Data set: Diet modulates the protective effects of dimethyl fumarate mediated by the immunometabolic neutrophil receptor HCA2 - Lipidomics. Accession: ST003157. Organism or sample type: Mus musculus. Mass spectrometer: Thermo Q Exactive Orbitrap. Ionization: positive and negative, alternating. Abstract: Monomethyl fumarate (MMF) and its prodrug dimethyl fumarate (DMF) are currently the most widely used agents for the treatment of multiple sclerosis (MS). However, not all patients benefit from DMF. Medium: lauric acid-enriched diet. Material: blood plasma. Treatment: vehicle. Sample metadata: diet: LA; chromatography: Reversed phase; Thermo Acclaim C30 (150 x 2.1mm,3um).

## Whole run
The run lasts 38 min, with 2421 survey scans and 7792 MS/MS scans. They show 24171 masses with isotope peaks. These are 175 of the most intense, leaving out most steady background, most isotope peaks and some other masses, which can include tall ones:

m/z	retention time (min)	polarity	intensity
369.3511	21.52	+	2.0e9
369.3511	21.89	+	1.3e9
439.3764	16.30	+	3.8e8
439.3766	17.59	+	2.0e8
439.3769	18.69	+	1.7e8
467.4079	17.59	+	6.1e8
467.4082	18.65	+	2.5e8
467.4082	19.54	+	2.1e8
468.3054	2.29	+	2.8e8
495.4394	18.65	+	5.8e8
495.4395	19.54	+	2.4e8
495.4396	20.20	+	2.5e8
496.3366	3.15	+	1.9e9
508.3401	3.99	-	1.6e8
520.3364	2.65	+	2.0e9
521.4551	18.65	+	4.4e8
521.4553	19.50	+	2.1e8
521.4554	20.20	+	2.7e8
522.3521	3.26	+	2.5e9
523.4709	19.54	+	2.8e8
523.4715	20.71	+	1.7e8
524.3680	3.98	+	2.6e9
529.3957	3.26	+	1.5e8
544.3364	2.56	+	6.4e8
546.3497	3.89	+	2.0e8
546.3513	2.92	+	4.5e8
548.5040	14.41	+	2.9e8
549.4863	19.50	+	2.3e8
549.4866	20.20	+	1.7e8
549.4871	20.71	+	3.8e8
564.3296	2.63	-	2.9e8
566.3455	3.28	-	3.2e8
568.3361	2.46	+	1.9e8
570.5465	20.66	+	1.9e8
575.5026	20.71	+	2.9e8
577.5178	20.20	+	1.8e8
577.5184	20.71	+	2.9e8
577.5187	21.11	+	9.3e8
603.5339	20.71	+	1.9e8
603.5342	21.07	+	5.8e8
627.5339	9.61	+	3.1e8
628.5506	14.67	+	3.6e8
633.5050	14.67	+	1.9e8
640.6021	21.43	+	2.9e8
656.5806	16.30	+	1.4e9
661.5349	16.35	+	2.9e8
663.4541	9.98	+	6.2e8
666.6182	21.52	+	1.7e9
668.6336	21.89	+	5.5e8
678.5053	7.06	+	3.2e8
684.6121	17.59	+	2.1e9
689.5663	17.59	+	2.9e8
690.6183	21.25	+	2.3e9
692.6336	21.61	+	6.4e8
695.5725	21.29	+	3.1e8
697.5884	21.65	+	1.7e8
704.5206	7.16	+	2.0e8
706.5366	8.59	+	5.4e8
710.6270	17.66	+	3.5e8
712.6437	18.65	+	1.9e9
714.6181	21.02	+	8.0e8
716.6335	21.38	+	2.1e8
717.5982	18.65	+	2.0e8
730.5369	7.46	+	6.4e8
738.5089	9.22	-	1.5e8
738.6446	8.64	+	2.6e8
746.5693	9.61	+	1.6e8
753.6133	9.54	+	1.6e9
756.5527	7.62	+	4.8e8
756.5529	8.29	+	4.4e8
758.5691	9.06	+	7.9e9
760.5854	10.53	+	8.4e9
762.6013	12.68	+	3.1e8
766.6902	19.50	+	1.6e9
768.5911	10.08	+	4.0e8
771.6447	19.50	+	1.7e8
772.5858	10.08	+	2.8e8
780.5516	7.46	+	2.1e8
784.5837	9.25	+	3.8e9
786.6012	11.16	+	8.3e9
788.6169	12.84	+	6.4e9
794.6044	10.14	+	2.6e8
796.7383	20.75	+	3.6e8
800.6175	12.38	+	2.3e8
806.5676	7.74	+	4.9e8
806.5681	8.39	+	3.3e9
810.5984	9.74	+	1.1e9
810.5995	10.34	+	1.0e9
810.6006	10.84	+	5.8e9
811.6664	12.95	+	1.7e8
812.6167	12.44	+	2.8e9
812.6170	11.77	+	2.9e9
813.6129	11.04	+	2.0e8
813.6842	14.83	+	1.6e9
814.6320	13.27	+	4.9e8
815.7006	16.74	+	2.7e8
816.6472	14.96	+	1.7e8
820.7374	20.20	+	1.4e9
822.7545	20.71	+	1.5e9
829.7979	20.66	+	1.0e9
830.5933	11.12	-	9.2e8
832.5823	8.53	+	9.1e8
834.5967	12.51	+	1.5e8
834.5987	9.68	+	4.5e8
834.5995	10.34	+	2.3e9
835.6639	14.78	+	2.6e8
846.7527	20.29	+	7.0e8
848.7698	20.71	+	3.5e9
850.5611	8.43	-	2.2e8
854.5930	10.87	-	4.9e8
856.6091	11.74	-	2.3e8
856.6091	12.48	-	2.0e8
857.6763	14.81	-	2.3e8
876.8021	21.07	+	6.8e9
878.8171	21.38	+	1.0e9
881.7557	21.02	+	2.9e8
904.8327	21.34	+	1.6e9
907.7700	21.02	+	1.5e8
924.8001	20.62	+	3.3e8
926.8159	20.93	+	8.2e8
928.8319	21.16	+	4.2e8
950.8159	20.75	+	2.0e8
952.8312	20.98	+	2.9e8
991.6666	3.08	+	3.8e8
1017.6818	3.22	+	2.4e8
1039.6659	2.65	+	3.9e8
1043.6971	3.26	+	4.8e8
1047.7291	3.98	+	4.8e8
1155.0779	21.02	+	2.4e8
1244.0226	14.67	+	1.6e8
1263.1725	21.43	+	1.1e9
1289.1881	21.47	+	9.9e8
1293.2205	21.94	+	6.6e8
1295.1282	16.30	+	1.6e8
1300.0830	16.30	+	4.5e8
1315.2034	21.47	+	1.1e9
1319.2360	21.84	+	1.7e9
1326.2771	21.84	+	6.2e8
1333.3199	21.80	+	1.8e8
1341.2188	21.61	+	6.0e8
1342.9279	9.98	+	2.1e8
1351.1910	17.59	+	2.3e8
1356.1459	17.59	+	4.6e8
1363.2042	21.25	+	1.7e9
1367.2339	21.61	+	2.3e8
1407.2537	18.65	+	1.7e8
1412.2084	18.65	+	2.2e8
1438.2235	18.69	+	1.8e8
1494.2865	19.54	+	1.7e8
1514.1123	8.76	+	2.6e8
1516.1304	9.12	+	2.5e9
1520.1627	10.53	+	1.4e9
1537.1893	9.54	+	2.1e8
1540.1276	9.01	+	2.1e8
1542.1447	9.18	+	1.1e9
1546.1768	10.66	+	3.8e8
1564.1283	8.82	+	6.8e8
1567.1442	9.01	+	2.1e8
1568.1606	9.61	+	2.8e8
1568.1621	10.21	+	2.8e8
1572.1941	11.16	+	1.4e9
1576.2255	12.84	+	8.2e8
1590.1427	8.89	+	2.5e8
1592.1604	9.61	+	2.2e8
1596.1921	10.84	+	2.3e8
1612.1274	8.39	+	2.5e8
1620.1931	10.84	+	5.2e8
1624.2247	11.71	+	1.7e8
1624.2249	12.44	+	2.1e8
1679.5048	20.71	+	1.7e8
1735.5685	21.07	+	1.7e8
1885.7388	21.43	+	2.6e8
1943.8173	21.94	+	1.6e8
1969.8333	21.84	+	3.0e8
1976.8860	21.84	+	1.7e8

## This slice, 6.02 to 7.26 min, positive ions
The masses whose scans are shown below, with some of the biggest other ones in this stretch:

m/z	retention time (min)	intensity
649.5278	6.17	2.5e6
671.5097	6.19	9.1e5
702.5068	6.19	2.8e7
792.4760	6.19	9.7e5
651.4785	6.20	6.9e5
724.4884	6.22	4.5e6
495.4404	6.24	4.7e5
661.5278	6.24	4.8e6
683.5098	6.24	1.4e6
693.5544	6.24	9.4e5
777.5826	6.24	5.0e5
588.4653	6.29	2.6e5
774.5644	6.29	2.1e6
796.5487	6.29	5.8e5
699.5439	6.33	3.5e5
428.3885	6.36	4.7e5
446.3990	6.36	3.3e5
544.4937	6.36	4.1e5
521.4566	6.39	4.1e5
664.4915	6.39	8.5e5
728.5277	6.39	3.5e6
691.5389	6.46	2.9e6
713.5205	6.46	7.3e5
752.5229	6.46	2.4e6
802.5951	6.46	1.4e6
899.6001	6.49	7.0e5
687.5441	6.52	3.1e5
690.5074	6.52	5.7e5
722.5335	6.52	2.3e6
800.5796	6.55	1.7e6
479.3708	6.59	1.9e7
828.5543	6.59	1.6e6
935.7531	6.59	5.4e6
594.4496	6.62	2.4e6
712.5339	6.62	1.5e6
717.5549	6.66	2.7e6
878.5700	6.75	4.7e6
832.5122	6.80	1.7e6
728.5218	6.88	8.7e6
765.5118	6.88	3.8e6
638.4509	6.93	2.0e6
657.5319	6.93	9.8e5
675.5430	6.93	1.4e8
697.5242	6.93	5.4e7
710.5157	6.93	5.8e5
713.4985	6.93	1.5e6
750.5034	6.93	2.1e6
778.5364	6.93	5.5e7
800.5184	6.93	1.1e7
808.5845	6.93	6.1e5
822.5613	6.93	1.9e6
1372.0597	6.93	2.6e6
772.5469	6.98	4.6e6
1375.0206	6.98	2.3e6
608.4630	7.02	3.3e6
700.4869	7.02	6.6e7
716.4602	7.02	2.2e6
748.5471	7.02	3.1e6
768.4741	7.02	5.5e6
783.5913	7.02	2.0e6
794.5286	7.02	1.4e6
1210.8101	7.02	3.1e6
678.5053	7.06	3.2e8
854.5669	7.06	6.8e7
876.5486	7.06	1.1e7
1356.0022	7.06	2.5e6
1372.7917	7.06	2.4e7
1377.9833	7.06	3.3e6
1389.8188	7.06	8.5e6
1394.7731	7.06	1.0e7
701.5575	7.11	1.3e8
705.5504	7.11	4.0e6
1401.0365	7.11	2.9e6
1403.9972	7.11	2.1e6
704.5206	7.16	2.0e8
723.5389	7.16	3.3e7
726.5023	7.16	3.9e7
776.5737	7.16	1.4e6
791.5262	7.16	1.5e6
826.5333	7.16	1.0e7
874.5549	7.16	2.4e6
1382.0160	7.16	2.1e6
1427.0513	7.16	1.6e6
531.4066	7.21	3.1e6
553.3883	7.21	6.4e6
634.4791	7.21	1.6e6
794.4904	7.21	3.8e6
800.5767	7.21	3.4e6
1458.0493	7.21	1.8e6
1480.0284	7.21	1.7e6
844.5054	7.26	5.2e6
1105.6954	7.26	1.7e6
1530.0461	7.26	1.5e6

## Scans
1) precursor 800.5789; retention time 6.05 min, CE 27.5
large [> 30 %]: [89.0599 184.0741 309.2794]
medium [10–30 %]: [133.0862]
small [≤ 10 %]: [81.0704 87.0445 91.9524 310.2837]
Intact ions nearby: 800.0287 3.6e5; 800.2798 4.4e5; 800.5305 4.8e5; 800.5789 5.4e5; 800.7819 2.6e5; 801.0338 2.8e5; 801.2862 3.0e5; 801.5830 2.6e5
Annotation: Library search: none. Formula: undetermined. By mass alone: 89.0599 C4H9O2+, 87.0445 C4H7O2+. The spectrum may be mixed.

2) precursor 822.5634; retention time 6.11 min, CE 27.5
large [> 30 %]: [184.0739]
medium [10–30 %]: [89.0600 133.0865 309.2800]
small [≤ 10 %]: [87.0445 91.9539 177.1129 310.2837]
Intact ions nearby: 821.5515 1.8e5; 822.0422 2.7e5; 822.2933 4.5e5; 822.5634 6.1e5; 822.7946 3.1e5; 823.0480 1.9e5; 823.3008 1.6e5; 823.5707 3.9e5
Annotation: Tentatively the lipid PC 38:6;O (C46H80NO9P, [M+H]+). This spectrum alone may not be enough to confirm it. The spectrum may be mixed.
Annotated peaks: m/z 87.0445 C4H7O2+ | m/z 184.0739 C5H15NO4P+ | m/z 309.2800 C20H37O2+

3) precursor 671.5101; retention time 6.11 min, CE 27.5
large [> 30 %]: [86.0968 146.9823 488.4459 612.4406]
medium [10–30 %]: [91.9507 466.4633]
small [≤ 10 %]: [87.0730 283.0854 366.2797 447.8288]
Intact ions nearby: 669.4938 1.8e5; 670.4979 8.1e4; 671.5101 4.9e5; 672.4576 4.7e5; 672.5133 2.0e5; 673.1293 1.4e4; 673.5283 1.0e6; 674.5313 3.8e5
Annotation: C35H73N2NaO6P+; most likely C35H73N2O6P as [M+Na]+. No structure assigned.
Annotated peaks: m/z 86.0968 C5H12N+ | m/z 146.9823 C2H5NaO4P+ | m/z 466.4633 C30H60NO2+ | m/z 612.4406 C32H64NNaO6P+ (loss of C3H9N)

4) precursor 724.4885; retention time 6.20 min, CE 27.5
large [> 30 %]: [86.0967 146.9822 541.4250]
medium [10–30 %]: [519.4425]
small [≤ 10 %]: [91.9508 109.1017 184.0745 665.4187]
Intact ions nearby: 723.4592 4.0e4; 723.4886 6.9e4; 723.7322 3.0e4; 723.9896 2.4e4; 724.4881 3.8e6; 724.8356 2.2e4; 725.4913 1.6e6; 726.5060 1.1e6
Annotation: Composition C38H72NNaO8P+; not identified further. Likely class: Glycerophospholipids.
Annotated peaks: m/z 86.0967 C5H12N+ | m/z 109.1017 C8H13+ | m/z 146.9822 C2H5NaO4P+ | m/z 665.4187 C35H63NaO8P+ (loss of C3H9N)

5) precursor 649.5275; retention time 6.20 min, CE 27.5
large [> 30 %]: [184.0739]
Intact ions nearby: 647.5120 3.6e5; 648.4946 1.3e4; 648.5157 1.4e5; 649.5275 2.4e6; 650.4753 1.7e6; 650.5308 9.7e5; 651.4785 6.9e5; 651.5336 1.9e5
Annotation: Appears at about the same time as scan 3, and the two masses fit one molecule, C35H73N2O6P, as [M+Na]+ there and [M+H]+ here. Fragments are those of a sphingomyelin. Mass fits SM 30:0;O2, C35H73N2O6P, as [M+H]+.
Annotated peaks: m/z 184.0739 C5H15NO4P+

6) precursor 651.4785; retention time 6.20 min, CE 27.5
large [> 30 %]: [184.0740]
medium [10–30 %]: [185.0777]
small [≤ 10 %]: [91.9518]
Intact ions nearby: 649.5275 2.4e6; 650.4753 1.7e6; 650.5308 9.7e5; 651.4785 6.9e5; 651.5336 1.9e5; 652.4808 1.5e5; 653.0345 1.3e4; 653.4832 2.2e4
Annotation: Lipid PC 26:0 (C34H68NO8P, [M+H]+); chains and positions are not fixed. What was isolated is the M+1 isotope of that ion.

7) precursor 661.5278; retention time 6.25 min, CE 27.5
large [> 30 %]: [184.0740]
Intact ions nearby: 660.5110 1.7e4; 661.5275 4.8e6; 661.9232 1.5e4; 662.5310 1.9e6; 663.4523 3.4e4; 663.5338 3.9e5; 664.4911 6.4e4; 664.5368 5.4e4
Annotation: C36H74N2O6P+; most likely C36H73N2O6P as [M+H]+. No structure assigned. Likely class: Sphingolipids.
Annotated peaks: m/z 184.0740 C5H15NO4P+

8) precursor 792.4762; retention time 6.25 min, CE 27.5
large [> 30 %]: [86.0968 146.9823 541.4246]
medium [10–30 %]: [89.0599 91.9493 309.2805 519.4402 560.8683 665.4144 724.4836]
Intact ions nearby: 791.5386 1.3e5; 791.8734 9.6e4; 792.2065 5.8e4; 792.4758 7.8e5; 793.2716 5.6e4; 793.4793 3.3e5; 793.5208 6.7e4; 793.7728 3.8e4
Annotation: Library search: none. Formula: undetermined. By mass alone: 89.0599 C4H9O2+, 86.0968 C5H12N+.

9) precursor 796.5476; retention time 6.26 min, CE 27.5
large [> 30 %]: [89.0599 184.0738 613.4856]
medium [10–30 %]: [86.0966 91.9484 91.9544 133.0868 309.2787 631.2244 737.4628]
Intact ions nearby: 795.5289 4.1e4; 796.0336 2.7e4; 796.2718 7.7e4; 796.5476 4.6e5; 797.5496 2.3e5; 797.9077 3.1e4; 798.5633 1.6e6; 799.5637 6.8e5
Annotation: Best ion formula, uncertain: C44H79NO9P+.
Annotated peaks: m/z 86.0966 C5H12N+ | m/z 184.0738 C5H15NO4P+ | m/z 309.2787 C20H37O2+

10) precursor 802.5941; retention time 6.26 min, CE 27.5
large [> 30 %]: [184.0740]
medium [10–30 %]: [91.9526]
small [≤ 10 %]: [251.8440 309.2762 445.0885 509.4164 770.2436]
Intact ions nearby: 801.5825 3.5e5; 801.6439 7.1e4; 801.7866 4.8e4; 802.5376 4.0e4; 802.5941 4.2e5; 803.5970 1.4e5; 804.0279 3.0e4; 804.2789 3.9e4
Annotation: Probably PC 36:2;O, C44H84NO9P, as [M+H]+.
Annotated peaks: m/z 184.0740 C5H15NO4P+ | m/z 509.4164 C31H58O3P+

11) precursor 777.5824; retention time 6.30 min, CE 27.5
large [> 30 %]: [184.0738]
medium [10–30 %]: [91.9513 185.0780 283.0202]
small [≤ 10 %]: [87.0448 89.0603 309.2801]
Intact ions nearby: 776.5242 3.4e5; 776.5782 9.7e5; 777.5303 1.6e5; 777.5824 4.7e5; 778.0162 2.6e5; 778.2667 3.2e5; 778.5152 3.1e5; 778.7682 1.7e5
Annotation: Best ion formula, uncertain: C42H83NO9P+. What was isolated is the M+1 isotope of that ion. The spectrum may be mixed.

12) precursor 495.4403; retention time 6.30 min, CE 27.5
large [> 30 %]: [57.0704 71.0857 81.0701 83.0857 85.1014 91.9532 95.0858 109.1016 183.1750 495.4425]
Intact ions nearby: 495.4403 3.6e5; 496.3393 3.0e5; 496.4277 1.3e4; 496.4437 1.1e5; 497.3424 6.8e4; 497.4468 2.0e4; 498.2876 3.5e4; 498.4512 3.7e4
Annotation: Composition C31H59O4+; not identified further. Likely class: Glycerolipids. May be an in-source fragment.
Annotated peaks: m/z 57.0704 C4H9+ | m/z 71.0857 C5H11+ | m/z 81.0701 C6H9+ | m/z 83.0857 C6H11+ | m/z 85.1014 C6H13+ | m/z 95.0858 C7H11+ | m/z 109.1016 C8H13+ | m/z 183.1750 C12H23O+ | m/z 495.4425 C31H59O4+ (precursor)

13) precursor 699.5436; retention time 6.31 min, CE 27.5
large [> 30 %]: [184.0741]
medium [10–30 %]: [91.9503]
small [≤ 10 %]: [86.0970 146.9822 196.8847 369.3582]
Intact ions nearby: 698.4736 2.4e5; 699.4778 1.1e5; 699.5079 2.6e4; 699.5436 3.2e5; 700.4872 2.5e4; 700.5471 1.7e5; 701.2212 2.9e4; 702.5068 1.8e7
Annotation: C39H76N2O6P+; most likely C39H75N2O6P as [M+H]+. No structure assigned.
Annotated peaks: m/z 86.0970 C5H12N+ | m/z 184.0741 C5H15NO4P+

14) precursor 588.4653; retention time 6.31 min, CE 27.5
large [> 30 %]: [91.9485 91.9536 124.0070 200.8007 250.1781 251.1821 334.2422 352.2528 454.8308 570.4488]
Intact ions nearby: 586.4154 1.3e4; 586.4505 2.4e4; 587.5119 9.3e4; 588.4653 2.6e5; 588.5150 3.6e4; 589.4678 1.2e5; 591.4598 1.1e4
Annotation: Composition C33H66NO5S+; not identified further.
Annotated peaks: m/z 124.0070 C2H6NO3S+ | m/z 334.2422 C17H36NO3S+ | m/z 352.2528 C17H38NO4S+

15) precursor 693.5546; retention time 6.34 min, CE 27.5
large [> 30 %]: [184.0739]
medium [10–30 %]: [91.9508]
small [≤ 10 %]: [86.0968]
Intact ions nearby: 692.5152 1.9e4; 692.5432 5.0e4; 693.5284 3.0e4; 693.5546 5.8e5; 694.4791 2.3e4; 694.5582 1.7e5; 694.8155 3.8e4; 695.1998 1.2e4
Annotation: Probably SM 32:0;O3, C37H77N2O7P, as [M+H]+.
Annotated peaks: m/z 86.0968 C5H12N+ | m/z 184.0739 C5H15NO4P+

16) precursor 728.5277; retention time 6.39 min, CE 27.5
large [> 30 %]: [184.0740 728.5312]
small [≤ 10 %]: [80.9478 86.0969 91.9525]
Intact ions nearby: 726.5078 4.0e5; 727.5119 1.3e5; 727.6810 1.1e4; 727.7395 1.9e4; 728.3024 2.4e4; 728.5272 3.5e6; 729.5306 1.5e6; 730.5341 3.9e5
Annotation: C40H75NO8P+; most likely C40H74NO8P as [M+H]+. No structure assigned.
Annotated peaks: m/z 86.0969 C5H12N+ | m/z 184.0740 C5H15NO4P+ | m/z 728.5312 C40H75NO8P+ (precursor)

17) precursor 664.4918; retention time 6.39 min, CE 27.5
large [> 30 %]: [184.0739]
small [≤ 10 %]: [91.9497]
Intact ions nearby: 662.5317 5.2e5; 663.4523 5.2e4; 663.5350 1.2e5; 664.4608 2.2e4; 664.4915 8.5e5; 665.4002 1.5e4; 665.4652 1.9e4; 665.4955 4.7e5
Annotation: PC 27:0, C35H70NO8P, [M+H]+; phosphatidylcholine by its class-specific fragments.
Annotated peaks: m/z 184.0739 C5H15NO4P+

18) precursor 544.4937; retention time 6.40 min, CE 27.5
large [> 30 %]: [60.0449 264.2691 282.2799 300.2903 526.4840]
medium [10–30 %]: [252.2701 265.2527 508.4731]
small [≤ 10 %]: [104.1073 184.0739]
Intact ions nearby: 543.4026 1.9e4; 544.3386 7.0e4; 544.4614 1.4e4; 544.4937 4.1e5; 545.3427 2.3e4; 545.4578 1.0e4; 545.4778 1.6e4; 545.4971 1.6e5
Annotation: Tentatively the lipid Cer 32:0;O4 (C32H65NO5, [M+H]+).
Annotated peaks: m/z 60.0449 C2H6NO+ | m/z 104.1073 C5H14NO+ | m/z 252.2701 C17H34N+ | m/z 264.2691 C18H34N+ | m/z 265.2527 C18H33O+ | m/z 282.2799 C18H36NO+ | m/z 300.2903 C18H38NO2+ | m/z 508.4731 C32H62NO3+ (loss of 2 H2O) | m/z 526.4840 C32H64NO4+ (loss of H2O)

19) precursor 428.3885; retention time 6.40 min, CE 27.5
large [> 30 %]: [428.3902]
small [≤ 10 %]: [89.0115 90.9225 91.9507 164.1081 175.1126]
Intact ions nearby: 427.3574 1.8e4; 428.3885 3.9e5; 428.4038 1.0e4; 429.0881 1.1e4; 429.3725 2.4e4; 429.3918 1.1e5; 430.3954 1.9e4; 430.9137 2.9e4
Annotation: Composition C29H50NO+; not identified further. This ion alone may not settle the call.

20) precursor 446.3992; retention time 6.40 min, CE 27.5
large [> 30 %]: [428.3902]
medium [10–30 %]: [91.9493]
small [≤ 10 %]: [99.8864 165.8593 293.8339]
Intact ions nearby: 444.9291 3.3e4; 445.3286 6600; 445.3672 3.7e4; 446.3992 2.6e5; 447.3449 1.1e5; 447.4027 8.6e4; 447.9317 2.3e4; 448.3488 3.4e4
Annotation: Composition C29H52NO2+; not identified further.
Annotated peaks: m/z 428.3902 C29H50NO+ (loss of H2O)

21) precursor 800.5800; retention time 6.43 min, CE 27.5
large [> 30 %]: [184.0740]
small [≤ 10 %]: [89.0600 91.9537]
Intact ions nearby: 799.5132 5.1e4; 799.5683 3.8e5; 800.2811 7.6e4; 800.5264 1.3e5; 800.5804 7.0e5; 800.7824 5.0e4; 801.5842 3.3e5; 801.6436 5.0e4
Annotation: Probably PC 36:3;O, C44H82NO9P, as [M+H]+.
Annotated peaks: m/z 184.0740 C5H15NO4P+

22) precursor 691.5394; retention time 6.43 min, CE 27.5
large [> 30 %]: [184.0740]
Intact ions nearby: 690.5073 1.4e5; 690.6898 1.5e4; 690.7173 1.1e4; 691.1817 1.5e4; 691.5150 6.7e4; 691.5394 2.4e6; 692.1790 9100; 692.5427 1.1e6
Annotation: Probably SM 32:1;O3, C37H75N2O7P, as [M+H]+. This scan alone may not settle the call.
Annotated peaks: m/z 184.0740 C5H15NO4P+

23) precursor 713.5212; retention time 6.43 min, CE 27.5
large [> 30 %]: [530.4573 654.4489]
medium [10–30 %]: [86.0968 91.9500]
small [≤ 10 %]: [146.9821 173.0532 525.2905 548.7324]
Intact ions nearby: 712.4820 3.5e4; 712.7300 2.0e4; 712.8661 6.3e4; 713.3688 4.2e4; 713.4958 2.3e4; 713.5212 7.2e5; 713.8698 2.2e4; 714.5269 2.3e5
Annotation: Comes out with scan 22, and the two masses fit one molecule, C37H75N2O7P, as [M+H]+ there and [M+Na]+ here. Lipid SM 32:1;O3 (C37H75N2O7P, [M+Na]+); chains and positions are not fixed.
Annotated peaks: m/z 86.0968 C5H12N+ | m/z 146.9821 C2H5NaO4P+ | m/z 654.4489 C34H66NNaO7P+ (loss of C3H9N)

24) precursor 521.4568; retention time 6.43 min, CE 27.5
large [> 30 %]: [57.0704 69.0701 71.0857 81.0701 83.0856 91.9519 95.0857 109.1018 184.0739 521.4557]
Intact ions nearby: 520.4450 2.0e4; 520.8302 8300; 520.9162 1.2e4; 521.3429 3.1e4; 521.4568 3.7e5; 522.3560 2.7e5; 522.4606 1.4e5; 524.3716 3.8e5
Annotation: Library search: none. Formula: undetermined. By mass alone: 109.1018 C8H13+, 95.0857 C7H11+, 83.0856 C6H11+, 81.0701 C6H9+, 71.0857 C5H11+, 69.0701 C5H9+, 57.0704 C4H9+.

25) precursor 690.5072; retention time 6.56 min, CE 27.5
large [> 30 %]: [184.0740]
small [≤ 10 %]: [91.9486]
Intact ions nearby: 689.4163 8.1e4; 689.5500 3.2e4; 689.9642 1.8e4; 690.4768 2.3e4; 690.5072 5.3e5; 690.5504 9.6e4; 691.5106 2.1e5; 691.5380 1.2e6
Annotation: phosphatidylcholine; PC 29:1; C37H72NO8P; [M+H]+.
Annotated peaks: m/z 184.0740 C5H15NO4P+

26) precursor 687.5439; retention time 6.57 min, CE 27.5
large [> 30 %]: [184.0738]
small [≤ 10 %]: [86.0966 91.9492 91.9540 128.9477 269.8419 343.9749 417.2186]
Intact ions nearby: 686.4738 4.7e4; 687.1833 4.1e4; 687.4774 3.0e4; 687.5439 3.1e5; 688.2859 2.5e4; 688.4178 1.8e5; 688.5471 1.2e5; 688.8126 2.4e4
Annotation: [M+H]+ of SM 33:2;O2, C38H75N2O6P (rule-based lipid annotation).
Annotated peaks: m/z 86.0966 C5H12N+ | m/z 184.0738 C5H15NO4P+

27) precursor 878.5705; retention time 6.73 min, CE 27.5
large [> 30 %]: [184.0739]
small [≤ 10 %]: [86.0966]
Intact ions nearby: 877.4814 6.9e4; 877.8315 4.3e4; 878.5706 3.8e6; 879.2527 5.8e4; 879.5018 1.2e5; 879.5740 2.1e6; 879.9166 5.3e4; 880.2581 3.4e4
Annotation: Probably PC 44:12, C52H80NO8P, as [M+H]+.
Annotated peaks: m/z 86.0966 C5H12N+ | m/z 184.0739 C5H15NO4P+

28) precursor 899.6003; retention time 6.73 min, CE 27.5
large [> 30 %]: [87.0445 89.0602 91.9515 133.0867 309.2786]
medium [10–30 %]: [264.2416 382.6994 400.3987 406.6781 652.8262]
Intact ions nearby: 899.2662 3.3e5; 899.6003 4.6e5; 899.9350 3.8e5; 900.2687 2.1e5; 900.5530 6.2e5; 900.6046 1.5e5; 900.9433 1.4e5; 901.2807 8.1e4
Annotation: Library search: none. Formula: undetermined. By mass alone: 89.0602 C4H9O2+, 87.0445 C4H7O2+. The spectrum may be mixed.

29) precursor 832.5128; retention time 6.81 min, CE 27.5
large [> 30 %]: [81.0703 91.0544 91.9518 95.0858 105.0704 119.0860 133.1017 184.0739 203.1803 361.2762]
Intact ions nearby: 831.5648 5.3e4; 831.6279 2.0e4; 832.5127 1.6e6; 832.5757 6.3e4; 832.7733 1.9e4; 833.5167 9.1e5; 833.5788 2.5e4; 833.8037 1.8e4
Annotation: Lipid: PS 40:8 (C46H74NO10P, [M+H]+).
Annotated peaks: m/z 81.0703 C6H9+ | m/z 91.0544 C7H7+ | m/z 95.0858 C7H11+ | m/z 105.0704 C8H9+ | m/z 119.0860 C9H11+ | m/z 133.1017 C10H13+ | m/z 203.1803 C15H23+ | m/z 361.2762 C23H37O3+

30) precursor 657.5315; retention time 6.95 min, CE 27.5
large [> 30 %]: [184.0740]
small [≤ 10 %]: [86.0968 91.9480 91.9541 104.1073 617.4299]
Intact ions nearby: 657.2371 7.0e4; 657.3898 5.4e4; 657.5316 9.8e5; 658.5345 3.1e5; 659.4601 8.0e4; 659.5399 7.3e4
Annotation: C37H74N2O5P+; most likely C37H75N2O6P as [M+H-H2O]+. No structure assigned. Likely class: Sphingolipids.
Annotated peaks: m/z 86.0968 C5H12N+ | m/z 104.1073 C5H14NO+ | m/z 184.0740 C5H15NO4P+

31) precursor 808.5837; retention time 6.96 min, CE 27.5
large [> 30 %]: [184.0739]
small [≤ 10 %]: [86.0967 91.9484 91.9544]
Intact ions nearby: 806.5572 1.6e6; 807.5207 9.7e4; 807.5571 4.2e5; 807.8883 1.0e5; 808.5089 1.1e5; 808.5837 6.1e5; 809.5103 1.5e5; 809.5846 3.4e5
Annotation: phosphatidylcholine; PC 38:5; C46H82NO8P; [M+H]+. Sum composition; the individual chains are not resolved.
Annotated peaks: m/z 86.0967 C5H12N+ | m/z 184.0739 C5H15NO4P+

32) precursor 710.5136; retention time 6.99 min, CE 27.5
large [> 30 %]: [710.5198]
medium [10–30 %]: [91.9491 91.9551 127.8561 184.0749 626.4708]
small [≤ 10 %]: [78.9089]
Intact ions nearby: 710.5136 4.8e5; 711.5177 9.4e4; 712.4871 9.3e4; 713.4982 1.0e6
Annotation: Level 3: PC O-32:5 | C40H72NO7P | [M+H]+.
Annotated peaks: m/z 626.4708 C39H65NO3P+ | m/z 710.5198 C40H73NO7P+ (precursor)

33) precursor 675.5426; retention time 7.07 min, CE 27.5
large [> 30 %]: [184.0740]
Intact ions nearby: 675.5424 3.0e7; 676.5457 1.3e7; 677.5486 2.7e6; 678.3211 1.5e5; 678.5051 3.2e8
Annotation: C37H76N2O6P+; most likely C37H75N2O6P as [M+H]+. No structure assigned.
Annotated peaks: m/z 184.0740 C5H15NO4P+

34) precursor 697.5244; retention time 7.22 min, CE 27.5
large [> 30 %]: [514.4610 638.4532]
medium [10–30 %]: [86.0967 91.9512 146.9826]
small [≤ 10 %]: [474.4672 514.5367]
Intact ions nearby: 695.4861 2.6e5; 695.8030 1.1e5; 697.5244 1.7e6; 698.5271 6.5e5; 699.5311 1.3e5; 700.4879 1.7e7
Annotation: Elutes with scan 33, and together they fit one molecule, C37H75N2O6P, as [M+H]+ there and [M+Na]+ here. Lipid SM 32:1;O2 (C37H75N2O6P, [M+Na]+); chains and positions are not fixed.
Annotated peaks: m/z 86.0967 C5H12N+ | m/z 146.9826 C2H5NaO4P+ | m/z 638.4532 C34H66NNaO6P+ (loss of C3H9N)

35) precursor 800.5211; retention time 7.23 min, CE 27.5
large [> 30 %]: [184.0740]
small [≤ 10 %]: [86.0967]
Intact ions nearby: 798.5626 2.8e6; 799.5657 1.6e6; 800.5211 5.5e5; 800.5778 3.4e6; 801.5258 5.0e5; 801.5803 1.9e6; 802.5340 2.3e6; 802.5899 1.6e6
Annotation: C46H75NO8P+; most likely C46H74NO8P as [M+H]+. No structure assigned. Likely class: Glycerophospholipids.
Annotated peaks: m/z 86.0967 C5H12N+ | m/z 184.0740 C5H15NO4P+

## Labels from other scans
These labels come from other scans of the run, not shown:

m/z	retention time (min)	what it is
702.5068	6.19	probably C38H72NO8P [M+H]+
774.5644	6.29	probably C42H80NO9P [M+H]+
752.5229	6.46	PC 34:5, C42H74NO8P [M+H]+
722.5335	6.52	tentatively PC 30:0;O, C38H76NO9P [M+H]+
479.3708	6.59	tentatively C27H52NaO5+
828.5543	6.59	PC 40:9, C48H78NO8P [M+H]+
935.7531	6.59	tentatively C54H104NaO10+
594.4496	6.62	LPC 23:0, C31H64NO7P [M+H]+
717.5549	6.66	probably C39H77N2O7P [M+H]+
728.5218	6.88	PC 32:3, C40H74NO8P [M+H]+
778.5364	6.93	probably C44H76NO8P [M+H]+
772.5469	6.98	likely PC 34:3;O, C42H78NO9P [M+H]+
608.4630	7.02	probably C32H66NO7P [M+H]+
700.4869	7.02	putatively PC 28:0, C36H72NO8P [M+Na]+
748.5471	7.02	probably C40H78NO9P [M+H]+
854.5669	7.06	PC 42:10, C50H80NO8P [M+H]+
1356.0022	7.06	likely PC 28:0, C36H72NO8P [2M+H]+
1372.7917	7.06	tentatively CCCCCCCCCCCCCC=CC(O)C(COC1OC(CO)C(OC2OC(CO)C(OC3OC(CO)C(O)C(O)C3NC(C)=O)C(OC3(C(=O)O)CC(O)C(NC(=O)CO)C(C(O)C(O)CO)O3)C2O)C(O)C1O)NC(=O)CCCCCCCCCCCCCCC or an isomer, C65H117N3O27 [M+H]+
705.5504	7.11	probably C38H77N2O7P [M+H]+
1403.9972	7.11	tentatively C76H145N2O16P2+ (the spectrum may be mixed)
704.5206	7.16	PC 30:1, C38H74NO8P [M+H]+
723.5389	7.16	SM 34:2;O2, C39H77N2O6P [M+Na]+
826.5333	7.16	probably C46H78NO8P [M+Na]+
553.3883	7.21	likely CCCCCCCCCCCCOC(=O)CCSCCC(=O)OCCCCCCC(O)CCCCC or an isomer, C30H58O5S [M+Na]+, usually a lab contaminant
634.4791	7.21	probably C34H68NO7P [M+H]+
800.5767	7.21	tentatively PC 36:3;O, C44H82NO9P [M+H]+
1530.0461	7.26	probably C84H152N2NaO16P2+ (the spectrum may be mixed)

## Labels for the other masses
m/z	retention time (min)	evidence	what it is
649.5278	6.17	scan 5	SM 30:0;O2, C35H73N2O6P [M+H]+
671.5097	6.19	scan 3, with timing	probably [M+Na]+ of the molecule that gives 649.5278 (SM 30:0;O2)
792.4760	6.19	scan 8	unlabelled
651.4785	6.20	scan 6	perhaps an isotope peak of C34H69NO8P+
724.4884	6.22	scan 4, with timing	probably [M+Na]+ of the molecule that gives 702.5068 (C38H72NO8P)
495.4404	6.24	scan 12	C31H59O4+
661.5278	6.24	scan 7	probably C36H73N2O6P [M+H]+
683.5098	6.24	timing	probably [M+Na]+ of the molecule that gives 661.5278 (C36H73N2O6P)
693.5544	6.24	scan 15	likely SM 32:0;O3, C37H77N2O7P [M+H]+
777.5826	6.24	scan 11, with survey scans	probably an isotope peak of 776.5786
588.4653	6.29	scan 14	C33H66NO5S+
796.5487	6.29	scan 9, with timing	tentatively C44H79NO9P+, though it may just be [M+Na]+ of the molecule that gives 774.5644 (C42H80NO9P)
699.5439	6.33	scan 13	probably C39H75N2O6P [M+H]+
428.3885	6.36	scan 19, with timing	C29H50NO+, probably an in-source fragment of the molecule that gives 446.3990 (C29H52NO2+)
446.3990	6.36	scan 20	C29H52NO2+
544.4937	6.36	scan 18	tentatively Cer 32:0;O4, C32H65NO5 [M+H]+
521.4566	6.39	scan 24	unlabelled
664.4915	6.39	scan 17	PC 27:0, C35H70NO8P [M+H]+
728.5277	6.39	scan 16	probably C40H74NO8P [M+H]+
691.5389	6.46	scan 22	likely SM 32:1;O3, C37H75N2O7P [M+H]+
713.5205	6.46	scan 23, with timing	probably [M+Na]+ of the molecule that gives 691.5389 (likely SM 32:1;O3)
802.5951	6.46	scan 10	likely PC 36:2;O, C44H84NO9P [M+H]+
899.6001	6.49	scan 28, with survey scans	probably an isotope peak of 899.2657
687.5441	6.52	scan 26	SM 33:2;O2, C38H75N2O6P [M+H]+
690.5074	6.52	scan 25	PC 29:1, C37H72NO8P [M+H]+
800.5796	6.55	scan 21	likely PC 36:3;O, C44H82NO9P [M+H]+
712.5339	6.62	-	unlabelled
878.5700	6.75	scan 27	likely PC 44:12, C52H80NO8P [M+H]+
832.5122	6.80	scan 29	PS 40:8, C46H74NO10P [M+H]+
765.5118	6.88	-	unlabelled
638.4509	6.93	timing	probably an in-source fragment of the molecule that gives 697.5242 (SM 32:1;O2)
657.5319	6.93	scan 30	probably C37H75N2O6P [M+H-H2O]+
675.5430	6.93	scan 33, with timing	probably [M+H]+ of the molecule that gives 697.5242 (SM 32:1;O2)
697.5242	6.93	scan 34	SM 32:1;O2, C37H75N2O6P [M+Na]+
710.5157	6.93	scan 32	PC O-32:5, C40H72NO7P [M+H]+
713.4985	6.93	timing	probably [M+K]+ of the molecule that gives 697.5242 (SM 32:1;O2)
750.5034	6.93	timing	probably [M+Na]+ of the molecule that gives 728.5218 (PC 32:3)
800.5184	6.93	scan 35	probably C46H74NO8P [M+H]+
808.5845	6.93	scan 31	PC 38:5, C46H82NO8P [M+H]+
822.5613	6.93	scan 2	tentatively PC 38:6;O, C46H80NO9P [M+H]+ (the spectrum may be mixed)
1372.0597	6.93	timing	probably [2M+Na]+ of the molecule that gives 697.5242 (SM 32:1;O2)
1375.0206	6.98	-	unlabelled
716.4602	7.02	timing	probably [M+K]+ of the molecule that gives 700.4869 (putatively PC 28:0)
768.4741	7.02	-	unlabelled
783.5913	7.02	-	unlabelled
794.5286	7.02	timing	probably [M+Na]+ of the molecule that gives 772.5469 (likely PC 34:3;O)
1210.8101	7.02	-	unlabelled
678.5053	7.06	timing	probably [M+H]+ of the molecule that gives 700.4869 (putatively PC 28:0)
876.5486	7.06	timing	probably [M+Na]+ of the molecule that gives 854.5669 (PC 42:10)
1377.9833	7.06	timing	probably [2M+Na]+ of the molecule that gives 700.4869 (putatively PC 28:0)
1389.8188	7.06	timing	probably [M+NH4]+ of the molecule that gives 1372.7917 (C65H117N3O27)
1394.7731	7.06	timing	probably [M+Na]+ of the molecule that gives 1372.7917 (C65H117N3O27)
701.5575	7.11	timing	probably [M+H]+ of the molecule that gives 723.5389 (SM 34:2;O2)
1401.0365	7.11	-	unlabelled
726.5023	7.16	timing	probably [M+Na]+ of the molecule that gives 704.5206 (PC 30:1)
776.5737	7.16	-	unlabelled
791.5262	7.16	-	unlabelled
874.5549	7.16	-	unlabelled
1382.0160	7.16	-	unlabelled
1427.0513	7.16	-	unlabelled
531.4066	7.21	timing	probably [M+H]+ of the molecule that gives 553.3883 (likely CCCCCCCCCCCCOC(=O)CCSCCC(=O)OCCCCCCC(O)CCCCC or an isomer), usually a lab contaminant
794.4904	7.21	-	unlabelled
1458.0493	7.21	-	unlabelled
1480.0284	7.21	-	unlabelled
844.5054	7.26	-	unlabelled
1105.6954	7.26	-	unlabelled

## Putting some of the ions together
- At 6.17 min, 2 masses probably come from one molecule, SM 30:0;O2 (C35H73N2O6P): 649.5278 [M+H]+ and 671.5097 [M+Na]+.
- At 6.19 min, 2 masses probably come from one molecule, C38H72NO8P: 702.5068 [M+H]+ and 724.4884 [M+Na]+.
- At 6.24 min, 2 masses probably come from one molecule, C36H73N2O6P: 661.5278 [M+H]+ and 683.5098 [M+Na]+.
- At 6.46 min, 2 masses probably come from one molecule, likely SM 32:1;O3 (C37H75N2O7P): 691.5389 [M+H]+ and 713.5205 [M+Na]+.
- At 6.88 min, 2 masses probably come from one molecule, PC 32:3 (C40H74NO8P): 728.5218 [M+H]+ and 750.5034 [M+Na]+.
- At 6.93 min, 5 masses probably come from one molecule, SM 32:1;O2 (C37H75N2O6P): 697.5242 [M+Na]+, 675.5430 [M+H]+, 713.4985 [M+K]+, 1372.0597 [2M+Na]+ and 638.4509 fragment.
- At 6.98 min, 2 masses probably come from one molecule, likely PC 34:3;O (C42H78NO9P): 772.5469 [M+H]+ and 794.5286 [M+Na]+.
- At 7.02 min, 4 masses probably come from one molecule, putatively PC 28:0 (C36H72NO8P): 700.4869 [M+Na]+, 678.5053 [M+H]+, 716.4602 [M+K]+ and 1377.9833 [2M+Na]+.
- At 7.06 min, 2 masses probably come from one molecule, PC 42:10 (C50H80NO8P): 854.5669 [M+H]+ and 876.5486 [M+Na]+.
- At 7.06 min, 3 masses probably come from one molecule, tentatively CCCCCCCCCCCCCC=CC(O)C(COC1OC(CO)C(OC2OC(CO)C(OC3OC(CO)C(O)C(O)C3NC(C)=O)C(OC3(C(=O)O)CC(O)C(NC(=O)CO)C(C(O)C(O)CO)O3)C2O)C(O)C1O)NC(=O)CCCCCCCCCCCCCCC or an isomer (C65H117N3O27): 1372.7917 [M+H]+, 1394.7731 [M+Na]+ and 1389.8188 [M+NH4]+.
- At 7.16 min, 2 masses probably come from one molecule, PC 30:1 (C38H74NO8P): 704.5206 [M+H]+ and 726.5023 [M+Na]+.
- At 7.16 min, 2 masses probably come from one molecule, SM 34:2;O2 (C39H77N2O6P): 723.5389 [M+Na]+ and 701.5575 [M+H]+.
- At 7.21 min, 2 masses probably come from one molecule, likely CCCCCCCCCCCCOC(=O)CCSCCC(=O)OCCCCCCC(O)CCCCC or an isomer (C30H58O5S), usually a lab contaminant: 553.3883 [M+Na]+ and 531.4066 [M+H]+.